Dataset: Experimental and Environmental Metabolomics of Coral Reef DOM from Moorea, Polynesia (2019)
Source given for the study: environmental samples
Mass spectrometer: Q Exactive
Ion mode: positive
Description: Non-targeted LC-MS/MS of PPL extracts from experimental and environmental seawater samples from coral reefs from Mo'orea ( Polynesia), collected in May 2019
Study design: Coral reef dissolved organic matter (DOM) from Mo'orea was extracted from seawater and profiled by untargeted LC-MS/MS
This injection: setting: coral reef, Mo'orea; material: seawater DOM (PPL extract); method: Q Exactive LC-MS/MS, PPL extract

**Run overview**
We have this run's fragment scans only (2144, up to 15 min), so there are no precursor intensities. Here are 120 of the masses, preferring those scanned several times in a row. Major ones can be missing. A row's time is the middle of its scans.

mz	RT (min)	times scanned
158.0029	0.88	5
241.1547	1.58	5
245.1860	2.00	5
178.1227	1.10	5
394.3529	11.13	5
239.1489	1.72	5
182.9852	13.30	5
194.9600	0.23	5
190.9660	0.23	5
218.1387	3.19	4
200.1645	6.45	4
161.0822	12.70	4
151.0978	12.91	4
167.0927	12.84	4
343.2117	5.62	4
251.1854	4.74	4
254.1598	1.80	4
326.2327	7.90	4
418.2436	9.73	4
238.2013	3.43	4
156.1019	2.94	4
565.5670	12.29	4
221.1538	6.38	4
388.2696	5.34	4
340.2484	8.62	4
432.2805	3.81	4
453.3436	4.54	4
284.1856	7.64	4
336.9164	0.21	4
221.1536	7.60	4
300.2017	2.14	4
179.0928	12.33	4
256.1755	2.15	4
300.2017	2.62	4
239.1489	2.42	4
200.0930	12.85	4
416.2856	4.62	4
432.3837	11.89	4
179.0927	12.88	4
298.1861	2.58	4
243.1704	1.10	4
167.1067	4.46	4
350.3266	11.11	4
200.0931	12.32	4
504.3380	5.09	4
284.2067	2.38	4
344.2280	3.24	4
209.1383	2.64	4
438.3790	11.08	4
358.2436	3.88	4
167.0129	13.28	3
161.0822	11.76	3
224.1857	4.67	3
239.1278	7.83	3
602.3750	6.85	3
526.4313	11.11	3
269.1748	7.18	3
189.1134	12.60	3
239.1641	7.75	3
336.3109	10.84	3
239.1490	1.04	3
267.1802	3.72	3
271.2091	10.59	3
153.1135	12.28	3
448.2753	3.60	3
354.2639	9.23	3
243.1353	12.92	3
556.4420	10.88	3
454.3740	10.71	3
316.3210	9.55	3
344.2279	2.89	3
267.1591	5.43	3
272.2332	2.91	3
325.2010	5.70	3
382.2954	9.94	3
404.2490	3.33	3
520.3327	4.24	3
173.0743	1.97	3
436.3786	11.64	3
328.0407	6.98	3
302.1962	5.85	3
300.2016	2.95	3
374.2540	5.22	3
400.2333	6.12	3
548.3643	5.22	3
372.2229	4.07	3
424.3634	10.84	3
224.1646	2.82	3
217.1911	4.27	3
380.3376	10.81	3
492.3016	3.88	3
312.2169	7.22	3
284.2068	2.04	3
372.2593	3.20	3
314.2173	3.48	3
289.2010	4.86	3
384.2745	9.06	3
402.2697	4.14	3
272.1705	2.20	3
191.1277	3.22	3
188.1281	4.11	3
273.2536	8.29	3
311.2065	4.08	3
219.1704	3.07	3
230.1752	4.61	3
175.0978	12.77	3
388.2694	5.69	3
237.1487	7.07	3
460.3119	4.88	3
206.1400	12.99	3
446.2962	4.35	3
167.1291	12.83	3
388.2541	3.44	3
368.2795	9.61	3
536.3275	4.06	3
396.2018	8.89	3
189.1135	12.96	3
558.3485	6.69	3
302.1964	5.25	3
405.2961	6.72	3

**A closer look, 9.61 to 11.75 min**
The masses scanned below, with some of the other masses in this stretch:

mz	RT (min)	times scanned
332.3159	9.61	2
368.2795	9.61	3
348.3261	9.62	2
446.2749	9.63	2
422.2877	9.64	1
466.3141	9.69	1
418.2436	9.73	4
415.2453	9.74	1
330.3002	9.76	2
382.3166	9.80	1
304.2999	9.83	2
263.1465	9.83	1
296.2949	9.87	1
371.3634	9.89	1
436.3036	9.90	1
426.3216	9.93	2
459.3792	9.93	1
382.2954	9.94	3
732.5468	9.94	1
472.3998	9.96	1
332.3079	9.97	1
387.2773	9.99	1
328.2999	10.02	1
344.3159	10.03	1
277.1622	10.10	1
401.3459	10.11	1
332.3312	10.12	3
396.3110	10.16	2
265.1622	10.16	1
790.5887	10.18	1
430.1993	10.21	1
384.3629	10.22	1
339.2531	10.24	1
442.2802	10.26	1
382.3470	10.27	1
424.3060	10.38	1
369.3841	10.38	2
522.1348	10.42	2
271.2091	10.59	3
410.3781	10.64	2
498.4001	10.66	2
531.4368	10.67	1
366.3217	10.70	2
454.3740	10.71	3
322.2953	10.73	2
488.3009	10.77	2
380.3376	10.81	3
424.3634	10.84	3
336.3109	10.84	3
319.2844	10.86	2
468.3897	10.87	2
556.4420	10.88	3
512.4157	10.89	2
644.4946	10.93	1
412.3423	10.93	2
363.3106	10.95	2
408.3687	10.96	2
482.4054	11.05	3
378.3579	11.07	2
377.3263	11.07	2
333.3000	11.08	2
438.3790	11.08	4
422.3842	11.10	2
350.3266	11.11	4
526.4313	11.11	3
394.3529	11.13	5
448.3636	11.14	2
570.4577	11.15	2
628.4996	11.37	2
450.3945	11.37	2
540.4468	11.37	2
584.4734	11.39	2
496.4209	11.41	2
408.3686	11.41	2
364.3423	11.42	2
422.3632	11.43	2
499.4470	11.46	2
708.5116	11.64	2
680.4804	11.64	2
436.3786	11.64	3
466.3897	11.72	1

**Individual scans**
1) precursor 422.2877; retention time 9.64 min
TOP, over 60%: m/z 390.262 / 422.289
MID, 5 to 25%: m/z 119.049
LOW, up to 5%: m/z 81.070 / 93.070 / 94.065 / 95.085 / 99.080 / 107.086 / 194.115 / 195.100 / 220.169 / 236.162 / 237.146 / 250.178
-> Best ion formula, uncertain: C22H41NNaO5+.
Peaks:
- 107.086 = C8H11+
- 119.049 = C8H7O+
- 194.115 = C9H17NNaO2+
- 390.262 = C21H37NNaO4+
- 422.289 = C22H41NNaO5+ precursor

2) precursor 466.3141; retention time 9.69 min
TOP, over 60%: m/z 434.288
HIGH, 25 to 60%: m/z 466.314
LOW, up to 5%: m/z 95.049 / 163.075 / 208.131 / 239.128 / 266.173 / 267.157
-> Best ion formula, uncertain: C24H45NNaO6+.
Peaks:
- 208.131 = C10H19NNaO2+
- 434.288 = C23H41NNaO5+
- 466.314 = C24H45NNaO6+ precursor

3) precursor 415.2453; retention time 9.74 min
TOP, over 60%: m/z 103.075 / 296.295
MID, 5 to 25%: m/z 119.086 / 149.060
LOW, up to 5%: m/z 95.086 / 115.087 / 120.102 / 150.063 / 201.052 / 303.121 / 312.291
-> Composition C18H40O8P+; not identified further. This scan alone may not settle the call. Some main peaks are unassigned, so the spectrum may be mixed.

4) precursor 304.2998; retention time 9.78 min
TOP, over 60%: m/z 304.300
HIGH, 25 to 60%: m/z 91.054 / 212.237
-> Benzododecinium, CCCCCCCCCCCC[N+](C)(C)Cc1ccccc1 or a close isomer (C21H38N, [M]+).
Peaks:
- 91.054 = C7H7+
- 212.237 = C14H30N+
- 304.300 = C21H38N+ precursor

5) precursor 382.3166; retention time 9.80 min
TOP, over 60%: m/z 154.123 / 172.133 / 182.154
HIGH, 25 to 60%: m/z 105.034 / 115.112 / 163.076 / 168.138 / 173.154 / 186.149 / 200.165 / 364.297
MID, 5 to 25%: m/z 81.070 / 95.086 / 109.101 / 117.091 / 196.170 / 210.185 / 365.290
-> Losses from the precursor: NH3 to 365.290. Fragments with one fitting formula: 173.154 C10H21O2+, 172.133 C9H18NO2+, 168.138 C10H18NO+, 154.123 C9H16NO+, 117.091 C6H13O2+, 115.112 C7H15O+, 109.101 C8H13+, 95.086 C7H11+, 81.070 C6H9+.

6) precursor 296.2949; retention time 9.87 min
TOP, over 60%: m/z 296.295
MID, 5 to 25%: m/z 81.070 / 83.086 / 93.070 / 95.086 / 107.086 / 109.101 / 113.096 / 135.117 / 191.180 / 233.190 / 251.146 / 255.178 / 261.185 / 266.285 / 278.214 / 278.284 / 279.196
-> Best ion formula, uncertain: C19H38NO+.
Peaks:
- 81.070 = C6H9+
- 83.086 = C6H11+
- 93.070 = C7H9+
- 95.086 = C7H11+
- 107.086 = C8H11+
- 109.101 = C8H13+
- 113.096 = C7H13O+
- 135.117 = C10H15+
- 266.285 = C18H36N+
- 278.284 = C19H36N+
- 296.295 = C19H38NO+ precursor

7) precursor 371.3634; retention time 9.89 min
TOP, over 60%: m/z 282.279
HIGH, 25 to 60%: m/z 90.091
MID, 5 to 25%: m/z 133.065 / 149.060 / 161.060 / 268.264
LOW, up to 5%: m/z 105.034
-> Ion C22H47N2O2+, likely [M]+ of C22H47N2O2; structure open.
Peaks:
- 90.091 = C4H12NO+
- 268.264 = C17H34NO+
- 282.279 = C18H36NO+
Structure candidates for C22H47N2O2 [M]+, most likely first:
- CCCCCCCCCCCCCCC(=O)NCCC[N+](C)(C)CCO, p=0.24
- CCCCCCCCCCCCCCCC(=O)NCC[N+](C)(C)CCO (in silico), p=0.15
- none of these, p=0.61

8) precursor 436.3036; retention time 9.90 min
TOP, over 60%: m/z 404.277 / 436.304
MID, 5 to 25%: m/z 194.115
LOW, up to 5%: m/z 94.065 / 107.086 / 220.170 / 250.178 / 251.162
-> Best ion formula, uncertain: C23H43NNaO5+.
Peaks:
- 194.115 = C9H17NNaO2+
- 220.170 = C14H22NO+
- 404.277 = C22H39NNaO4+
- 436.304 = C23H43NNaO5+ precursor

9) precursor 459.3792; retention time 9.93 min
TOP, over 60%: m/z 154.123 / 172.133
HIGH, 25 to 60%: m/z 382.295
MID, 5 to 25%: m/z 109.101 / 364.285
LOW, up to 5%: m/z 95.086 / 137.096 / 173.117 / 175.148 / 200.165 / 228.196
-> Tentative formulas, best first: C25H51N2O5+ 0.81. Under C25H51N2O5+: fragments: 382.295 C22H40NO4+, 364.285 C22H38NO3+, 172.133 C9H18NO2+, 154.123 C9H16NO+, 109.101 C8H13+.

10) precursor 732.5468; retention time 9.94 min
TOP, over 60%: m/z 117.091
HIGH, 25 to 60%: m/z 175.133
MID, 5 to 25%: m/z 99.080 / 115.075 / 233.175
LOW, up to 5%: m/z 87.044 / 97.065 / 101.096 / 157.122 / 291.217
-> [M+NH4]+ of C36H74O13, probably PPG (12), CC(O)COC(C)COC(C)COC(C)COC(C)COC(C)COC(C)COC(C)COC(C)COC(C)COC(C)COC(C)CO. Class: Organooxygen compounds.
Peaks:
- 99.080 = C6H11O+
- 101.096 = C6H13O+
- 115.075 = C6H11O2+
- 117.091 = C6H13O2+
- 175.133 = C9H19O3+
- 233.175 = C12H25O4+
Structure candidates for C36H74O13 [M+NH4]+, most likely first:
- PPG (12), CC(O)COC(C)COC(C)COC(C)COC(C)COC(C)COC(C)COC(C)COC(C)COC(C)COC(C)COC(C)CO, p=0.89
- none of these, p=0.11

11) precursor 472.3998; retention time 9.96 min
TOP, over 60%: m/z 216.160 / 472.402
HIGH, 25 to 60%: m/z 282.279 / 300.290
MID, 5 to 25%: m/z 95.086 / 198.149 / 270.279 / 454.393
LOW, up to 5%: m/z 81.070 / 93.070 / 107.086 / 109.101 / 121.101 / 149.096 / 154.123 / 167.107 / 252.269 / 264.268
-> A weak lead: Cer 27:1;O4, C27H53NO5, [M+H]+.
Peaks:
- 81.070 = C6H9+
- 93.070 = C7H9+
- 95.086 = C7H11+
- 107.086 = C8H11+
- 109.101 = C8H13+
- 121.101 = C9H13+
- 167.107 = C10H15O2+
- 198.149 = C11H20NO2+
- 216.160 = C11H22NO3+
- 252.269 = C17H34N+
- 264.268 = C18H34N+
- 270.279 = C17H36NO+
- 282.279 = C18H36NO+
- 300.290 = C18H38NO2+
- 472.402 = C27H54NO5+ precursor

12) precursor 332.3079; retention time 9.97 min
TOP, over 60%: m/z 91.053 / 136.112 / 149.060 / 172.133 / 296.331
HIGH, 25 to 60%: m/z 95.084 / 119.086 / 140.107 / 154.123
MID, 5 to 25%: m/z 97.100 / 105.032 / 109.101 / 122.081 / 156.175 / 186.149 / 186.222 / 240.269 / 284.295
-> Losses from the precursor: HCl to 296.331. Fragments with one fitting formula: 156.175 C10H22N+, 136.112 C9H14N+, 122.081 C4H12NO3+, 119.086 C9H11+, 109.101 C8H13+.

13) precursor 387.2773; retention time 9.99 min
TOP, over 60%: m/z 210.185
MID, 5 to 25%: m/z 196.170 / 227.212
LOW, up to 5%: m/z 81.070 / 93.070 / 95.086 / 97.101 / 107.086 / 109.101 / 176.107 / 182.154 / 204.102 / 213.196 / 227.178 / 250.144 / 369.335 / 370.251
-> Tentative formulas, best first: C21H40ClN2O2+ 0.11.

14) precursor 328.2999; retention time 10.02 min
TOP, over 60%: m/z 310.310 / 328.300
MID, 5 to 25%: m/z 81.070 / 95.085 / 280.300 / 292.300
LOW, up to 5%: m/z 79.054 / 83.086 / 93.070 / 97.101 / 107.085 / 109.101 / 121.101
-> Fragments with one fitting formula: 95.085 C7H11+, 81.070 C6H9+.

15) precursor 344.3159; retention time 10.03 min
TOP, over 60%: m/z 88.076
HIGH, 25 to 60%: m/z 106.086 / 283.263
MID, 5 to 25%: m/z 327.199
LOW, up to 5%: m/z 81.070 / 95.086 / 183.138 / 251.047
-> [M+H]+ of C20H41NO3; a weak lead is N,N-bis(2-hydroxyethyl)hexadecanamide, CCCCCCCCCCCCCCCC(=O)N(CCO)CCO or something close to it. Class: Fatty Acyls.
Peaks:
- 88.076 = C4H10NO+
- 106.086 = C4H12NO2+
- 283.263 = C18H35O2+

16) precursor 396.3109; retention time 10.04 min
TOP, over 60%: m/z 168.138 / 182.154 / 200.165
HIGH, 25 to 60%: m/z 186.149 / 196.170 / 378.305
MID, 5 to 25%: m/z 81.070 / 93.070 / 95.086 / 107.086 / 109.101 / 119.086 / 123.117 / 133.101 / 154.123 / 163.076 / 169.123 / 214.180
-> Best ion formula, uncertain: C23H42NO4+. This scan alone may not settle the call.
Peaks:
- 81.070 = C6H9+
- 93.070 = C7H9+
- 95.086 = C7H11+
- 107.086 = C8H11+
- 109.101 = C8H13+
- 119.086 = C9H11+
- 123.117 = C9H15+
- 133.101 = C10H13+
- 154.123 = C9H16NO+
- 163.076 = C10H11O2+
- 168.138 = C10H18NO+
- 169.123 = C10H17O2+
- 182.154 = C11H20NO+
- 186.149 = C10H20NO2+
- 196.170 = C12H22NO+
- 200.165 = C11H22NO2+
- 214.180 = C12H24NO2+

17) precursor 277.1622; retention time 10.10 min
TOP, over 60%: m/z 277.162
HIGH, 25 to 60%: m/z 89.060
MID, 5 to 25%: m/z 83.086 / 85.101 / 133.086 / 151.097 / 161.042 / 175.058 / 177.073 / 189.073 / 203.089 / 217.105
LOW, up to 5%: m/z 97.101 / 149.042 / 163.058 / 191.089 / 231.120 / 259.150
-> Best ion formula, uncertain: C17H25OS+. This scan alone may not settle the call.

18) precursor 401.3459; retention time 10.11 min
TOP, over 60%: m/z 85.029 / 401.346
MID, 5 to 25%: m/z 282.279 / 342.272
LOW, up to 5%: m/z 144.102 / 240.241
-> Best ion formula, uncertain: C23H46NO4+. The selected precursor is its M+1 isotope peak.

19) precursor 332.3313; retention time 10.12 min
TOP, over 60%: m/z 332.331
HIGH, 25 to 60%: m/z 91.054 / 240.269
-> Benzyl-dimethyl-tetradecylammonium, CCCCCCCCCCCCCC[N+](C)(C)Cc1ccccc1 or a close isomer (C23H42N, [M]+). Class: Benzene and substituted derivatives.
Peaks:
- 91.054 = C7H7+
- 240.269 = C16H34N+
- 332.331 = C23H42N+ precursor

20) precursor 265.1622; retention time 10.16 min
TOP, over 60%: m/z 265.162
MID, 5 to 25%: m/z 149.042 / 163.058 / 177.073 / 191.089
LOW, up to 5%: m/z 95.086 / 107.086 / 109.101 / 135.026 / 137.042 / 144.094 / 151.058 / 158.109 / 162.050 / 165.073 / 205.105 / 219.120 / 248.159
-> Best ion formula, uncertain: C16H25OS+.
Peaks:
- 95.086 = C7H11+
- 107.086 = C8H11+
- 109.101 = C8H13+
- 135.026 = C8H7S+
- 137.042 = C8H9S+
- 149.042 = C9H9S+
- 151.058 = C9H11S+
- 163.058 = C10H11S+
- 165.073 = C10H13S+
- 177.073 = C11H13S+
- 191.089 = C12H15S+
- 205.105 = C13H17S+
- 219.120 = C14H19S+
- 248.159 = C16H24S+•
- 265.162 = C16H25OS+ precursor

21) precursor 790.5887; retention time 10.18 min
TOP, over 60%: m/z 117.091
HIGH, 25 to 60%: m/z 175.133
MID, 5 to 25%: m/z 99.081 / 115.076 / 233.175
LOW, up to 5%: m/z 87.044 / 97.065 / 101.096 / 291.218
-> [M+NH4]+ of C39H80O14, probably CC(O)COC(C)COC(C)COC(C)COC(C)COC(C)COC(C)COC(C)COC(C)COC(C)COC(C)COC(C)COC(C)CO. Class: Organooxygen compounds.
Peaks:
- 99.081 = C6H11O+
- 101.096 = C6H13O+
- 115.076 = C6H11O2+
- 117.091 = C6H13O2+
- 175.133 = C9H19O3+
- 233.175 = C12H25O4+
Structure candidates for C39H80O14 [M+NH4]+, most likely first:
- CC(O)COC(C)COC(C)COC(C)COC(C)COC(C)COC(C)COC(C)COC(C)COC(C)COC(C)COC(C)COC(C)CO, p=0.76
- none of these, p=0.24

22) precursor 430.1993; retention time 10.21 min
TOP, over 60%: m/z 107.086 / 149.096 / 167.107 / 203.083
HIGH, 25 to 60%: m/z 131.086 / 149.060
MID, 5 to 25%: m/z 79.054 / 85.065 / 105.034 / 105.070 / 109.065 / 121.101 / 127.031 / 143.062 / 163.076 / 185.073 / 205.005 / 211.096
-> Best ion formula, uncertain: C22H33KNO5+. Another ion of the same compound would help confirm this.
Peaks:
- 79.054 = C6H7+
- 85.065 = C5H9O+
- 105.034 = C7H5O+
- 105.070 = C8H9+
- 107.086 = C8H11+
- 109.065 = C7H9O+
- 121.101 = C9H13+
- 131.086 = C10H11+
- 149.060 = C9H9O2+
- 149.096 = C10H13O+
- 163.076 = C10H11O2+
- 167.107 = C10H15O2+
- 185.073 = C11H14K+
- 203.083 = C11H16KO+
- 211.096 = C11H15O4+

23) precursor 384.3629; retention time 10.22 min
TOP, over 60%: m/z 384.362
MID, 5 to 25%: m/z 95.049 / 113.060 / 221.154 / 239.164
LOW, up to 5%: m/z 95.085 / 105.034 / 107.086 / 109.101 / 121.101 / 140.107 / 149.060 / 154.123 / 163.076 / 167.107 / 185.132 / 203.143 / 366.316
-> Fragments with one fitting formula: 167.107 C10H15O2+, 154.123 C9H16NO+, 140.107 C8H14NO+, 121.101 C9H13+, 113.060 C6H9O2+, 109.101 C8H13+, 107.086 C8H11+, 95.085 C7H11+, 95.049 C6H7O+.

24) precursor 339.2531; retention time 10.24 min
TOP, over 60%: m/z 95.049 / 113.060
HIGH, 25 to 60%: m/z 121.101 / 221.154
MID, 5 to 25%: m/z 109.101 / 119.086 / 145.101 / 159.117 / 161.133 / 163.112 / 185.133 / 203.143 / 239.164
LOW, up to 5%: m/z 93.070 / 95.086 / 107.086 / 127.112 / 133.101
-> Ion C20H35O4+, likely [M+H]+ of C20H34O4; structure open.
Peaks:
- 93.070 = C7H9+
- 95.049 = C6H7O+
- 95.086 = C7H11+
- 107.086 = C8H11+
- 109.101 = C8H13+
- 113.060 = C6H9O2+
- 119.086 = C9H11+
- 121.101 = C9H13+
- 133.101 = C10H13+
- 145.101 = C11H13+
- 159.117 = C12H15+
- 161.133 = C12H17+
- 163.112 = C11H15O+
- 185.133 = C14H17+
- 221.154 = C14H21O2+
- 239.164 = C14H23O3+

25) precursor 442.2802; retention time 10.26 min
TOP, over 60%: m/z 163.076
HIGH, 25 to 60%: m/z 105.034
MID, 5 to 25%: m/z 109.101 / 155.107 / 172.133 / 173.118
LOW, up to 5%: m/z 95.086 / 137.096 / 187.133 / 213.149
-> Best ion formula, uncertain: C23H40NO7+.
Peaks:
- 105.034 = C7H5O+
- 109.101 = C8H13+
- 155.107 = C9H15O2+
- 163.076 = C10H11O2+
- 172.133 = C9H18NO2+
- 173.118 = C9H17O3+

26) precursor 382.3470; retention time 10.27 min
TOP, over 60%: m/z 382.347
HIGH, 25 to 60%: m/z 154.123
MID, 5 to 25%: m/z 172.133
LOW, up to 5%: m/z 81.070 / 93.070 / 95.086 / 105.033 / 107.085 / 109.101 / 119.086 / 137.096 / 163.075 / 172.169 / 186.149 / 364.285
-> Fragments with one fitting formula: 172.133 C9H18NO2+, 154.123 C9H16NO+, 119.086 C9H11+, 109.101 C8H13+, 95.086 C7H11+.

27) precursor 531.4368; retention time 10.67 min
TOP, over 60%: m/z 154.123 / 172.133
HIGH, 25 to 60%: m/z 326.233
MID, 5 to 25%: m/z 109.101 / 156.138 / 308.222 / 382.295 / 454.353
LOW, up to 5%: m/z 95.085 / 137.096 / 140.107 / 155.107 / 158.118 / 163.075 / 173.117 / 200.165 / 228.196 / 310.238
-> Tentative formulas, best first: C29H59N2O6+ 0.20. Fragments with one fitting formula: 172.133 C9H18NO2+, 156.138 C9H18NO+, 154.123 C9H16NO+, 109.101 C8H13+.

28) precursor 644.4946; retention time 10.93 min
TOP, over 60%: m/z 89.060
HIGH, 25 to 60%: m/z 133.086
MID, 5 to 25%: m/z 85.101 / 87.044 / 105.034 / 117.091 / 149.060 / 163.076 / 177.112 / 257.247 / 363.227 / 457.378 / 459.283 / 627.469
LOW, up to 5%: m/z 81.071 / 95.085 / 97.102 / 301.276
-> Ion C32H70NO11+, likely [M+NH4]+ of C32H66O11; structure open.
Peaks:
- 85.101 = C6H13+
- 87.044 = C4H7O2+
- 89.060 = C4H9O2+
- 95.085 = C7H11+
- 97.102 = C7H13+
- 105.034 = C7H5O+
- 117.091 = C6H13O2+
- 133.086 = C6H13O3+
- 149.060 = C9H9O2+
- 163.076 = C10H11O2+
- 177.112 = C8H17O4+
- 257.247 = C16H33O2+
- 627.469 = C32H67O11+
Structure candidates for C32H66O11 [M+NH4]+, most likely first:
- CCCCCCCCCCCCOCCOCCOCCOCCOCCOCCOCCOCCOCCOCCO, p=0.61
- CC(C)CC(C)CC(CC(C)C)OCCOCCOCCOCCOCCOCCOCCOCCOCCOCCO, p=0.03
- none of these, p=0.36

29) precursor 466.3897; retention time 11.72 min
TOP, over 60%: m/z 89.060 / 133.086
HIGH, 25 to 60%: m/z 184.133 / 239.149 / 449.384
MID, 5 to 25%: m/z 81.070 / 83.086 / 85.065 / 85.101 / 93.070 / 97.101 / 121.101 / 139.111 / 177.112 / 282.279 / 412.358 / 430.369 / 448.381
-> Best ion formula, uncertain: C28H52NO4+.
Peaks:
- 81.070 = C6H9+
- 83.086 = C6H11+
- 85.065 = C5H9O+
- 85.101 = C6H13+
- 93.070 = C7H9+
- 97.101 = C7H13+
- 121.101 = C9H13+
- 139.111 = C9H15O+
- 184.133 = C10H18NO2+
- 282.279 = C18H36NO+
- 412.358 = C28H46NO+
- 430.369 = C28H48NO2+

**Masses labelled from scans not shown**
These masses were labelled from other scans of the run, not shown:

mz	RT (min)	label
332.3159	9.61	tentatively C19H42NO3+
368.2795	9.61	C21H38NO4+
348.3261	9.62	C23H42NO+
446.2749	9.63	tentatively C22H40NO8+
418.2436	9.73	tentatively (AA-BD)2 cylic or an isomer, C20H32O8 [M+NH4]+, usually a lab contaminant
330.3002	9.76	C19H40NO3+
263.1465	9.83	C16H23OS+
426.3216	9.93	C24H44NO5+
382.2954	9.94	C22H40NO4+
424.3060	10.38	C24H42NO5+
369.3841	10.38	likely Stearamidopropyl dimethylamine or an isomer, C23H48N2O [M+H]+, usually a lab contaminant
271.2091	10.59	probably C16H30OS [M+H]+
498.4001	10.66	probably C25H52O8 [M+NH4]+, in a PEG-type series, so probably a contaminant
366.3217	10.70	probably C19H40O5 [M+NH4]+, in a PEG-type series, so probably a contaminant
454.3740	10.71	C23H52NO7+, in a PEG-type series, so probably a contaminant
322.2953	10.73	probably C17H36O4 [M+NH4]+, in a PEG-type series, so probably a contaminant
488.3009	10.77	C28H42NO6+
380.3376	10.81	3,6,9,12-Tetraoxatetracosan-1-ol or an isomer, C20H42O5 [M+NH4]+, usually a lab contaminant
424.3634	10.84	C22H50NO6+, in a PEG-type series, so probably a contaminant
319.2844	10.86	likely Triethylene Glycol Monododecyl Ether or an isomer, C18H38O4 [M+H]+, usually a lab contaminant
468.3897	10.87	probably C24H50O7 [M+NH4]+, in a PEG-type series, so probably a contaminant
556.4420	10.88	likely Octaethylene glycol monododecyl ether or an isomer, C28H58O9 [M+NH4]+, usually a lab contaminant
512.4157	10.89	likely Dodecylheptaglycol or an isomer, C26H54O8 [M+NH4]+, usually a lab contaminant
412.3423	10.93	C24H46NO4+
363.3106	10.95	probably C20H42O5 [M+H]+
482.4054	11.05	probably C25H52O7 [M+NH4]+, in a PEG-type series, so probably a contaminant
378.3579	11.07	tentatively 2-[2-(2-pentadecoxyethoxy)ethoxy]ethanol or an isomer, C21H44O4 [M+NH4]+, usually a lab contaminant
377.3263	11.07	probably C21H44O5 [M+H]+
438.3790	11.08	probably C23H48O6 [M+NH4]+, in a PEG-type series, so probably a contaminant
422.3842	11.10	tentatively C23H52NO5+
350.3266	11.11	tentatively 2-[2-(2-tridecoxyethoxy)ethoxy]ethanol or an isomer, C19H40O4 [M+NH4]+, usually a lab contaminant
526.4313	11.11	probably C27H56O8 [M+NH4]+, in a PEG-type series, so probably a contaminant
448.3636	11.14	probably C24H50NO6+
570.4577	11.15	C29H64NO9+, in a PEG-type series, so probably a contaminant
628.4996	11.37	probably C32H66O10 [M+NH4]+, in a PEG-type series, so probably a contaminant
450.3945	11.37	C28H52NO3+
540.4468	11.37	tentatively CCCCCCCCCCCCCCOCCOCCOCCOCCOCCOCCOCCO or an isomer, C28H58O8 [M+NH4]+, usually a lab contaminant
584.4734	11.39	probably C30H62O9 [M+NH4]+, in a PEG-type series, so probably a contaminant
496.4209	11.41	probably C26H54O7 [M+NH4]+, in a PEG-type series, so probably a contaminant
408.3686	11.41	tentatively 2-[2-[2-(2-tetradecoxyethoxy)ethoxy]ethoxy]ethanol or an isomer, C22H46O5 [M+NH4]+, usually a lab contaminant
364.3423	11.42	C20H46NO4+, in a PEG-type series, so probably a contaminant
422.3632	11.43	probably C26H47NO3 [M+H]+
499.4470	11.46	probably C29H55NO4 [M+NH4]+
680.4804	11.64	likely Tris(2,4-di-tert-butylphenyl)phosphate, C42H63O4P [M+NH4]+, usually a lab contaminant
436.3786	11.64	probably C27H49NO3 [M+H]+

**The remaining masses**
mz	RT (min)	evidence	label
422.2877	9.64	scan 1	tentatively C22H41NNaO5+
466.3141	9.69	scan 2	tentatively C24H45NNaO6+
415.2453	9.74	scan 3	probably C18H40O8P+ (the spectrum may be mixed)
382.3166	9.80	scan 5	not assigned
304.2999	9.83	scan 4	Benzododecinium or an isomer, C21H38N [M]+, usually a lab contaminant
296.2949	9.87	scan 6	tentatively C19H38NO+
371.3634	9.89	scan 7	probably C22H47N2O2 [M]+
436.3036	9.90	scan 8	tentatively C23H43NNaO5+
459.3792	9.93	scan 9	not assigned
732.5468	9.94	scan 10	likely PPG (12), C36H74O13 [M+NH4]+, usually a lab contaminant
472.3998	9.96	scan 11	tentatively Cer 27:1;O4, C27H53NO5 [M+H]+
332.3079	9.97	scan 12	not assigned
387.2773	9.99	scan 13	not assigned
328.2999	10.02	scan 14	not assigned
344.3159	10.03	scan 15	tentatively N,N-bis(2-hydroxyethyl)hexadecanamide or an isomer, C20H41NO3 [M+H]+, usually a lab contaminant
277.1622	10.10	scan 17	tentatively C17H25OS+
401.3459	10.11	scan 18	perhaps an isotope peak of C23H46NO4+
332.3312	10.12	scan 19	Benzyl-dimethyl-tetradecylammonium or an isomer, C23H42N [M]+, usually a lab contaminant
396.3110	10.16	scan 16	tentatively C23H42NO4+
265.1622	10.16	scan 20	tentatively C16H25OS+
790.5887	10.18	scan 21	likely CC(O)COC(C)COC(C)COC(C)COC(C)COC(C)COC(C)COC(C)COC(C)COC(C)COC(C)COC(C)COC(C)CO, C39H80O14 [M+NH4]+, usually a lab contaminant
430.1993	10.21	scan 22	tentatively C22H33KNO5+
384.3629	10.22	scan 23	not assigned
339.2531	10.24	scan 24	probably C20H34O4 [M+H]+
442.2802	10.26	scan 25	tentatively C23H40NO7+
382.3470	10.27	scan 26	not assigned
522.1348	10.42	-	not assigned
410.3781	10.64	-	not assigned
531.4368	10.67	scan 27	not assigned
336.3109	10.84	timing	probably [M+NH4]+ of the molecule that gives 319.2844 (likely Triethylene Glycol Monododecyl Ether or an isomer), usually a lab contaminant
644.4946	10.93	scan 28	probably C32H66O11 [M+NH4]+, in a PEG-type series, so probably a contaminant
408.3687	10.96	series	probably a PEG-type polymer or detergent, one of a series 44.026 Da apart in neutral mass
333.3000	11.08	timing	probably [M+H]+ of the molecule that gives 350.3266 (tentatively 2-[2-(2-tridecoxyethoxy)ethoxy]ethanol or an isomer), usually a lab contaminant
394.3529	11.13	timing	probably [M+NH4]+ of the molecule that gives 377.3263 (C21H44O5)
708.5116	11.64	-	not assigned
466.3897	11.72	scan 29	tentatively C28H52NO4+

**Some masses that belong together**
- At 10.86 min, 2 masses probably come from one molecule, likely Triethylene Glycol Monododecyl Ether or an isomer (C18H38O4), usually a lab contaminant: 319.2844 [M+H]+ and 336.3109 [M+NH4]+.
- At 11.07 min, 2 masses probably come from one molecule, C21H44O5: 377.3263 [M+H]+ and 394.3529 [M+NH4]+.
- At 11.11 min, 2 masses probably come from one molecule, tentatively 2-[2-(2-tridecoxyethoxy)ethoxy]ethanol or an isomer (C19H40O4), usually a lab contaminant: 350.3266 [M+NH4]+ and 333.3000 [M+H]+.